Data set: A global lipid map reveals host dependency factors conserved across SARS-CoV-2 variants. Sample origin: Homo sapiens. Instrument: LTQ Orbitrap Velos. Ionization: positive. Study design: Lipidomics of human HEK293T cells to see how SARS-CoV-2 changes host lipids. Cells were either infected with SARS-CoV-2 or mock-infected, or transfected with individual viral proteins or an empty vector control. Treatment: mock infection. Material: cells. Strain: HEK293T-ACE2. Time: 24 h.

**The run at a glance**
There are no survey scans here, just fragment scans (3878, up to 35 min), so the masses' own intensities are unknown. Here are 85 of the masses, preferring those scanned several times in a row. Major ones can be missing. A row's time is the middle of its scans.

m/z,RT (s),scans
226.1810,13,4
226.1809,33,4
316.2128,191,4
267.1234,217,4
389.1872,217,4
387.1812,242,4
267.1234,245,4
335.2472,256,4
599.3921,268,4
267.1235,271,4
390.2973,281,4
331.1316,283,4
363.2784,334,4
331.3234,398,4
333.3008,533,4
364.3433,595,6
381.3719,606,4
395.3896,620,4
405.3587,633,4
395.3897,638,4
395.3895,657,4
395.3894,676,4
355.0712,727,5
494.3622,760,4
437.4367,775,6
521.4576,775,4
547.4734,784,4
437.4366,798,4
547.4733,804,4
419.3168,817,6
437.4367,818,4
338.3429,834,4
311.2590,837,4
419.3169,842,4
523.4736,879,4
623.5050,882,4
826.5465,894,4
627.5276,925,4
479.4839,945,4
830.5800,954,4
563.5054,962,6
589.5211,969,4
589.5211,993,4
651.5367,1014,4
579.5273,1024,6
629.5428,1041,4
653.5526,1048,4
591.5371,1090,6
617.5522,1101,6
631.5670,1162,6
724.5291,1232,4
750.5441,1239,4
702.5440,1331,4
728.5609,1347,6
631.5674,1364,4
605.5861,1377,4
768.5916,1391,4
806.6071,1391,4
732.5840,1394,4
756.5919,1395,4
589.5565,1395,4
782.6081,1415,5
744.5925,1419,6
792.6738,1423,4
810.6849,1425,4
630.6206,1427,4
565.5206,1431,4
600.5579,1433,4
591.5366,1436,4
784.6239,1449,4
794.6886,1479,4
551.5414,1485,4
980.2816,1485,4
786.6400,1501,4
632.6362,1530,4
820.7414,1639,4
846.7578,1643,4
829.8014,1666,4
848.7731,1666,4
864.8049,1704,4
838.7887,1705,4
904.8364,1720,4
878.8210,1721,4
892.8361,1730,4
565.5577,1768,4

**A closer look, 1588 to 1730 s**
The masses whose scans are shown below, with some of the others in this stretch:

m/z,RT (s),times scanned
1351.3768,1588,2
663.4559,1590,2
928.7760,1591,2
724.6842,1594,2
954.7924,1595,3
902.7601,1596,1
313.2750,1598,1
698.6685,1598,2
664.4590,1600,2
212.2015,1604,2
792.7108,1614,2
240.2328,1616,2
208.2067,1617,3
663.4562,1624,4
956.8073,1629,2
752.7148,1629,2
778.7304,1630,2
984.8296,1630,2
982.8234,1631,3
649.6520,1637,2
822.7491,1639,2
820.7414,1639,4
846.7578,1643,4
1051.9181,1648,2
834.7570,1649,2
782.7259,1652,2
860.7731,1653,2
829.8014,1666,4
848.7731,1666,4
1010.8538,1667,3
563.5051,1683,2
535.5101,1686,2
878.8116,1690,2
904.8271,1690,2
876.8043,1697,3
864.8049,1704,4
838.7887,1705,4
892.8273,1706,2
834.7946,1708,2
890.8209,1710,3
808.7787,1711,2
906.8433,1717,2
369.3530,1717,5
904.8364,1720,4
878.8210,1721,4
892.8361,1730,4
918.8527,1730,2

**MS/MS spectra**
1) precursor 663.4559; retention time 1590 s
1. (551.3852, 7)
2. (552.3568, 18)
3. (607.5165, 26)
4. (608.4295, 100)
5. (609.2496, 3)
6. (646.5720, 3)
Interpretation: Ion formula C42H64O4P+; adduct and structure open. This scan alone may not settle the call.

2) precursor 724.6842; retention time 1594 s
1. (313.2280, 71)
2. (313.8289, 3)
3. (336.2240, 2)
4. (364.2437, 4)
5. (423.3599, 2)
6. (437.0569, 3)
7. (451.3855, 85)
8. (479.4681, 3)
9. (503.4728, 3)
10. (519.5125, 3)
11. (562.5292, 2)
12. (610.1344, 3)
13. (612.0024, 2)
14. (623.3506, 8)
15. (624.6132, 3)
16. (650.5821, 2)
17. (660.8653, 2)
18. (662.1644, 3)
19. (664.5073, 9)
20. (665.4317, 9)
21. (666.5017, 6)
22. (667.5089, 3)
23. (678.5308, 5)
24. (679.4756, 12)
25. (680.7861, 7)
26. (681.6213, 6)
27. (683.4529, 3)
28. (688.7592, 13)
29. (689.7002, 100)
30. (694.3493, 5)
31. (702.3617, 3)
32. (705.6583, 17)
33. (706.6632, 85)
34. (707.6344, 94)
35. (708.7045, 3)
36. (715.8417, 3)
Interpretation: Ion formula probably C45H90NO5+. Some main peaks are unassigned, so the spectrum may be mixed.

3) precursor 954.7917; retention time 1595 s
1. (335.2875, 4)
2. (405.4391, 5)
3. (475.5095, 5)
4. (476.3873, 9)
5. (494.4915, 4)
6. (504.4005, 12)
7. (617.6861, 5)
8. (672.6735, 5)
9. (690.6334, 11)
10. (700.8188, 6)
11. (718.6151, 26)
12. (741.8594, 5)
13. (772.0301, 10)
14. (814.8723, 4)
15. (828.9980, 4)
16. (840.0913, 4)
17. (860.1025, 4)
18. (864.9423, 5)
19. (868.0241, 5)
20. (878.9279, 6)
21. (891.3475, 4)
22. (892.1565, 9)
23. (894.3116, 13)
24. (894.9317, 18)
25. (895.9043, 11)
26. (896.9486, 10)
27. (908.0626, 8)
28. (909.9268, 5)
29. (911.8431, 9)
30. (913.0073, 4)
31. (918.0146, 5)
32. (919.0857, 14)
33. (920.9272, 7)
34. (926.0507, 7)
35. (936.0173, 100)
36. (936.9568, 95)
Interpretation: Ion formula probably C56H109NO8P+. Another ion of the same compound would help confirm this. Some main peaks are unassigned, so the spectrum may be mixed.

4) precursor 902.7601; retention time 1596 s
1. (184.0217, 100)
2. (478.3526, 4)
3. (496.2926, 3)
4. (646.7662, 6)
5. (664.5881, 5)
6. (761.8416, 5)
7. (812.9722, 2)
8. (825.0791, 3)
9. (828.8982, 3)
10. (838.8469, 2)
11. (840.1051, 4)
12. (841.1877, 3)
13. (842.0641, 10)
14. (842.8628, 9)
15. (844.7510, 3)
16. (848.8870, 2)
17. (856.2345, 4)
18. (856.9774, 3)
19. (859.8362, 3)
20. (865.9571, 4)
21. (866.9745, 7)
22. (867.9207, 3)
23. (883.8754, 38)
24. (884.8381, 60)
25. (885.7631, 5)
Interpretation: Ion formula probably C52H105NO8P+. This scan alone may not settle the call.

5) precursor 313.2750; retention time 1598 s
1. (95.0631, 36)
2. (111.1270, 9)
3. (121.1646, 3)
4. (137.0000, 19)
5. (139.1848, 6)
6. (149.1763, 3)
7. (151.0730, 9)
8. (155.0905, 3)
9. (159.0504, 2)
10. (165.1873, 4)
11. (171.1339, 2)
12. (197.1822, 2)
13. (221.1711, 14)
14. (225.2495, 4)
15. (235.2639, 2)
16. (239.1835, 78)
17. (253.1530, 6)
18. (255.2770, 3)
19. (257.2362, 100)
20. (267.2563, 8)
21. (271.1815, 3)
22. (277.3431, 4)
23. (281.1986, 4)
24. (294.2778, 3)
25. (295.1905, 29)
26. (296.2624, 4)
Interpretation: Ion formula C19H37O3+; adduct and structure open. This scan alone may not settle the call. Some main peaks are unassigned, so the spectrum may be mixed.

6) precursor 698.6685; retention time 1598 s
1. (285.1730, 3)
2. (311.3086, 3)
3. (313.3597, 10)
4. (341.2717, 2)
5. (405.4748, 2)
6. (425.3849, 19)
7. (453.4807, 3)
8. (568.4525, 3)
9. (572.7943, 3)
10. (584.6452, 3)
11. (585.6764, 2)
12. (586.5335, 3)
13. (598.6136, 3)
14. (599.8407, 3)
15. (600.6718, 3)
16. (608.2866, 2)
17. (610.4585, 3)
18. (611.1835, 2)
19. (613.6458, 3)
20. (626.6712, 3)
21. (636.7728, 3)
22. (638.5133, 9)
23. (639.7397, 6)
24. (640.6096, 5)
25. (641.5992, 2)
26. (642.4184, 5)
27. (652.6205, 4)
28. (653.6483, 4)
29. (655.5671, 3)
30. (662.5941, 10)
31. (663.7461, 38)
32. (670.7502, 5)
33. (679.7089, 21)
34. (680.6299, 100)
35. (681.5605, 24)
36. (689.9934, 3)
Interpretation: Ion formula probably C43H88NO5+. This scan alone may not settle the call.

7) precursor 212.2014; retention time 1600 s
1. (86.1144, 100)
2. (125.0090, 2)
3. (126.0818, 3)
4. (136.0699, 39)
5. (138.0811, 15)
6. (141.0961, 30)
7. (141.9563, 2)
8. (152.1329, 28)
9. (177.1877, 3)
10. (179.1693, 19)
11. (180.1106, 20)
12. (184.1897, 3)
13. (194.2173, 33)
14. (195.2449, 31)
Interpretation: Ion formula probably C13H26NO+. Some main peaks are unassigned, so the spectrum may be mixed.

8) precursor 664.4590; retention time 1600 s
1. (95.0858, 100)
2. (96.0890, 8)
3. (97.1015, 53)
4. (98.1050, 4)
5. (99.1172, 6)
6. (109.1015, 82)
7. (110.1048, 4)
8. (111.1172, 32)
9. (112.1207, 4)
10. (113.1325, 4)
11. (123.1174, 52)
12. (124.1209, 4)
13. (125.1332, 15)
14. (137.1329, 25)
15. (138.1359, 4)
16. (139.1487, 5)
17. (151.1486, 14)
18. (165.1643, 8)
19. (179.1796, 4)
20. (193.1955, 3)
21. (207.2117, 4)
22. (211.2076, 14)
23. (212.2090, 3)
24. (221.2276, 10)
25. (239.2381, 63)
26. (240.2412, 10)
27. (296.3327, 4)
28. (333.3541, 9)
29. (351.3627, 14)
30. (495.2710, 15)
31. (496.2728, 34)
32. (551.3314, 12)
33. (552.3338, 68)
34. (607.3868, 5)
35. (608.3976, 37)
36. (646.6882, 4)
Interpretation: Tentatively Tris(2,4-di-tert-butylphenyl)phosphate, CC(C)(C)c1ccc(OP(=O)(Oc2ccc(C(C)(C)C)cc2C(C)(C)C)Oc2ccc(C(C)(C)C)cc2C(C)(C)C)c(C(C)(C)C)c1 (C42H63O4P, [M+H]+). What was isolated is the M+1 isotope of that ion.

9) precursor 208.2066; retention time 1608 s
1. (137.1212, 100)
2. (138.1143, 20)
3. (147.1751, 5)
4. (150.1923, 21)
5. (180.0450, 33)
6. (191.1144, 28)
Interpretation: Ion formula C14H26N+; adduct and structure open. Some main peaks are unassigned, so the spectrum may be mixed.

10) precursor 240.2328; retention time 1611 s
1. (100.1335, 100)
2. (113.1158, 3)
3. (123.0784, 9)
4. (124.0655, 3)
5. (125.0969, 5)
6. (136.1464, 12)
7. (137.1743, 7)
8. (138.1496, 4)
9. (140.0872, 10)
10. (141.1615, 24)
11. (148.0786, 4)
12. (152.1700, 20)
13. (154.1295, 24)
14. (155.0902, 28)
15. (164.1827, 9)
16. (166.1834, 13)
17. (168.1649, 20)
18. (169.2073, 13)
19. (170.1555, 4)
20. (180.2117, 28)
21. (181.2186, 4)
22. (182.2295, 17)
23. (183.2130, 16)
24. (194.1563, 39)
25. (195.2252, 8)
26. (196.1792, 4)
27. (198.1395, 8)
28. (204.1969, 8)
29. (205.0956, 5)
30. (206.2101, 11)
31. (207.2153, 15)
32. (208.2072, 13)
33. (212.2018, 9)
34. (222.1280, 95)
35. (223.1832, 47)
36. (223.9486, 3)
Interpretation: Ion formula probably C15H30NO+. This scan alone may not settle the call. Some main peaks are unassigned, so the spectrum may be mixed.

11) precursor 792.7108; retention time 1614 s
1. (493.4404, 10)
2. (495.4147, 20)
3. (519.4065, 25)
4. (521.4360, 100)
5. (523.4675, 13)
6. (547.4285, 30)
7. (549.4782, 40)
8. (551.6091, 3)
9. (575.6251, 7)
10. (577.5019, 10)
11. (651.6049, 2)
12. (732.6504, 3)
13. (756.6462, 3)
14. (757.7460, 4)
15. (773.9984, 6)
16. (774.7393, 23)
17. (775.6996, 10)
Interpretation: Ion formula probably C49H94NO6+. Some main peaks are unassigned, so the spectrum may be mixed.

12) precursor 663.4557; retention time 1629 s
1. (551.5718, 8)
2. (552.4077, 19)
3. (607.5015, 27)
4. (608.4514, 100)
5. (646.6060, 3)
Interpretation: Ion formula C42H64O4P+; adduct and structure open. This scan alone may not settle the call. Some main peaks are unassigned, so the spectrum may be mixed.

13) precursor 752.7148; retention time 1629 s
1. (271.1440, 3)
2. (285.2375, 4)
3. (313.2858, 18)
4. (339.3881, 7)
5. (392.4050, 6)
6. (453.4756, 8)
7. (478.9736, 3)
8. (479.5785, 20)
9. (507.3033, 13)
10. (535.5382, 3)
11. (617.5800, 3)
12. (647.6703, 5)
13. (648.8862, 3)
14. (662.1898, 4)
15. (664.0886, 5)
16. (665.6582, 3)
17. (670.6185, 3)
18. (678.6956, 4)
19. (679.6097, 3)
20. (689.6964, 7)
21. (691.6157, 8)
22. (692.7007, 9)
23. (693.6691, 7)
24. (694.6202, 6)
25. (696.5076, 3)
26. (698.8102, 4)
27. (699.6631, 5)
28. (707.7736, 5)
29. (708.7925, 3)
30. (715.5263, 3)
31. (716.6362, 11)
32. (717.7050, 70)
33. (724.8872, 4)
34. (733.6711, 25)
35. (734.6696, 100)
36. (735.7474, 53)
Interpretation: Ion formula probably C47H94NO5+.

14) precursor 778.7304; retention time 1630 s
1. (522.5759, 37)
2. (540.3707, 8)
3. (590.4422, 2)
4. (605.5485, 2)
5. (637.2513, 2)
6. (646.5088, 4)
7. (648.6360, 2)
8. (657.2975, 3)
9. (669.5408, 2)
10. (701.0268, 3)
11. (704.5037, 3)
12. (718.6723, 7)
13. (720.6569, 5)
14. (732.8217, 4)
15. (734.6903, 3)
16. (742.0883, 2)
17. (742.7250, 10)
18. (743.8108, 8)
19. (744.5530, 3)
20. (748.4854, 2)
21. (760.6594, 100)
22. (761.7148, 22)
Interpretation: Ion formula probably C49H96NO5+.

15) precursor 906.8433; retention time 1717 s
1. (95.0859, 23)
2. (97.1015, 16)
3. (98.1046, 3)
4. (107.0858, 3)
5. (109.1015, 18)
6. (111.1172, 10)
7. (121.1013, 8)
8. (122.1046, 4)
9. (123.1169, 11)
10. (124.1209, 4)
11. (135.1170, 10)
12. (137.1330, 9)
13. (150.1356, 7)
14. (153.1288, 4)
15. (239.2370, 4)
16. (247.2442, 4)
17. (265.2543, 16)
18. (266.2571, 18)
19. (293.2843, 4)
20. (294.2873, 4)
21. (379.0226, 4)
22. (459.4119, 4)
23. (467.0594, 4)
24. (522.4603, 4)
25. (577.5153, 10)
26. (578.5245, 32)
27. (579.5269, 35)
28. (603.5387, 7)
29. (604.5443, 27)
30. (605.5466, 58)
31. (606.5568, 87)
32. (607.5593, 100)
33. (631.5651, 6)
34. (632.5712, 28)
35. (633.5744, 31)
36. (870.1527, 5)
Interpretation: Ion formula C57H110NO6+; adduct and structure open. What was isolated is the M+2 isotope of that ion.

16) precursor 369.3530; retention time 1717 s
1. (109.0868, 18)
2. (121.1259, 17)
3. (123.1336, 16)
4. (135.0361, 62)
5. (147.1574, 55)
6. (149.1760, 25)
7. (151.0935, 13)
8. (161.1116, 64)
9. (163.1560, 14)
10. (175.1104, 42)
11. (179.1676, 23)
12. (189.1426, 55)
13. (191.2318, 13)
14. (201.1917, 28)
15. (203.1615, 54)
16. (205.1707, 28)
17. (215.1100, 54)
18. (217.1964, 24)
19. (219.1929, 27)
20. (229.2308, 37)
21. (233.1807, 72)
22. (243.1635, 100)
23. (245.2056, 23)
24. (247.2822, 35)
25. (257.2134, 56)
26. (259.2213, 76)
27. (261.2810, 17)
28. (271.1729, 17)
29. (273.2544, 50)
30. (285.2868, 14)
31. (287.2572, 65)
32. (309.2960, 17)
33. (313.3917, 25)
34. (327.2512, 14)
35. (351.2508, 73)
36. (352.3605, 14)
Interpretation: Ion formula C27H45+; adduct and structure open. This scan alone may not settle the call. Some main peaks are unassigned, so the spectrum may be mixed.

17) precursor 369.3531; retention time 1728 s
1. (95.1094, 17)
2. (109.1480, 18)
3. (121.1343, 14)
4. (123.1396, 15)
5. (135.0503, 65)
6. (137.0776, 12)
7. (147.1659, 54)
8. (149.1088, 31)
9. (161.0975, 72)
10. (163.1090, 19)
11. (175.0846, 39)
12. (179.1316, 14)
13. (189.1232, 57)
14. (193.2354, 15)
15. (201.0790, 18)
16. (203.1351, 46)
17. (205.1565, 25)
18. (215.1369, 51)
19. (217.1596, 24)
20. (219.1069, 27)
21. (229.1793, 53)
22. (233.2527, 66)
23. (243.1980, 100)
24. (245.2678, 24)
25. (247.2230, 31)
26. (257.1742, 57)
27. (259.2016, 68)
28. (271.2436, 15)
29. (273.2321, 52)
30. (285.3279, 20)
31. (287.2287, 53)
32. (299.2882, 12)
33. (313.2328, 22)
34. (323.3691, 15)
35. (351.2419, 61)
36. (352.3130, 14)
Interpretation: Ion formula C27H45+; adduct and structure open. This scan alone may not settle the call. Some main peaks are unassigned, so the spectrum may be mixed.

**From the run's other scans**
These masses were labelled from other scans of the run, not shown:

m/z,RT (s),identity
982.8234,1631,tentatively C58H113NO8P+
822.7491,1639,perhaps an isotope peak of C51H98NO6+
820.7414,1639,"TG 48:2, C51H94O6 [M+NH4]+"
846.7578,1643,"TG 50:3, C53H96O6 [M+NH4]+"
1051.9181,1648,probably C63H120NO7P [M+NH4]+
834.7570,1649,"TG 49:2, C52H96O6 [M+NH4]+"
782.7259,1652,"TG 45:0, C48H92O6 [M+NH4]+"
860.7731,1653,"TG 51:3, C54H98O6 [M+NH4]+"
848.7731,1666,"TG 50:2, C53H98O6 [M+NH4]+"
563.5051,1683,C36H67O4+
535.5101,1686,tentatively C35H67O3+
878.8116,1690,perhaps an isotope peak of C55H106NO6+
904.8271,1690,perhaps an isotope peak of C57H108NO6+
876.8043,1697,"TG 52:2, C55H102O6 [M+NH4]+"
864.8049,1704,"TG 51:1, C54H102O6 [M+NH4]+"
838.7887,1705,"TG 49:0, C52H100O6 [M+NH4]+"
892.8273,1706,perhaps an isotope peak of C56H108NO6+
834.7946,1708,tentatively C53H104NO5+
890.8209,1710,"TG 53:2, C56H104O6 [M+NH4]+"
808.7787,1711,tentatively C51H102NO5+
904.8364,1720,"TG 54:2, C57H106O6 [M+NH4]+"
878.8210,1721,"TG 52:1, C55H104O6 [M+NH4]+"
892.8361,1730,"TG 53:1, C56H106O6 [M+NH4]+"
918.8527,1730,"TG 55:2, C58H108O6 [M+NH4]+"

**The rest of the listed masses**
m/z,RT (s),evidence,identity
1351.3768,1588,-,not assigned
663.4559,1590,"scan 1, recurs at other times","probably C42H64O4P+ (perhaps background, or a peak's tail)"
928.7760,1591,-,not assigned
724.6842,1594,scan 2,tentatively C45H90NO5+ (the spectrum may be mixed)
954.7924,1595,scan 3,tentatively C56H109NO8P+ (the spectrum may be mixed)
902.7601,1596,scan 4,tentatively C52H105NO8P+
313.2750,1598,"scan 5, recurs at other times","probably C19H37O3+ (the spectrum may be mixed) (perhaps background, or a peak's tail)"
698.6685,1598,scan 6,tentatively C43H88NO5+
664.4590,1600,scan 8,perhaps an isotope peak of C42H64O4P+
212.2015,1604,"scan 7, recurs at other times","tentatively C13H26NO+ (the spectrum may be mixed) (perhaps background, or a peak's tail)"
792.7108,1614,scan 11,tentatively C49H94NO6+ (the spectrum may be mixed)
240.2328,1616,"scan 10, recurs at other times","tentatively C15H30NO+ (the spectrum may be mixed) (perhaps background, or a peak's tail)"
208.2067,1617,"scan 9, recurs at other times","probably C14H26N+ (the spectrum may be mixed) (perhaps background, or a peak's tail)"
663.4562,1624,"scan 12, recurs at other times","probably C42H64O4P+ (the spectrum may be mixed) (perhaps background, or a peak's tail)"
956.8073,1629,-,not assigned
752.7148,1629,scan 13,tentatively C47H94NO5+
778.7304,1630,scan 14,tentatively C49H96NO5+
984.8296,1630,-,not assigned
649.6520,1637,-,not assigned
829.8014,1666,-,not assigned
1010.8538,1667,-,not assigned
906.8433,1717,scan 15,perhaps an isotope peak of C57H110NO6+
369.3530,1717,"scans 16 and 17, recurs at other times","probably C27H45+ (the spectrum may be mixed) (perhaps background, or a peak's tail)"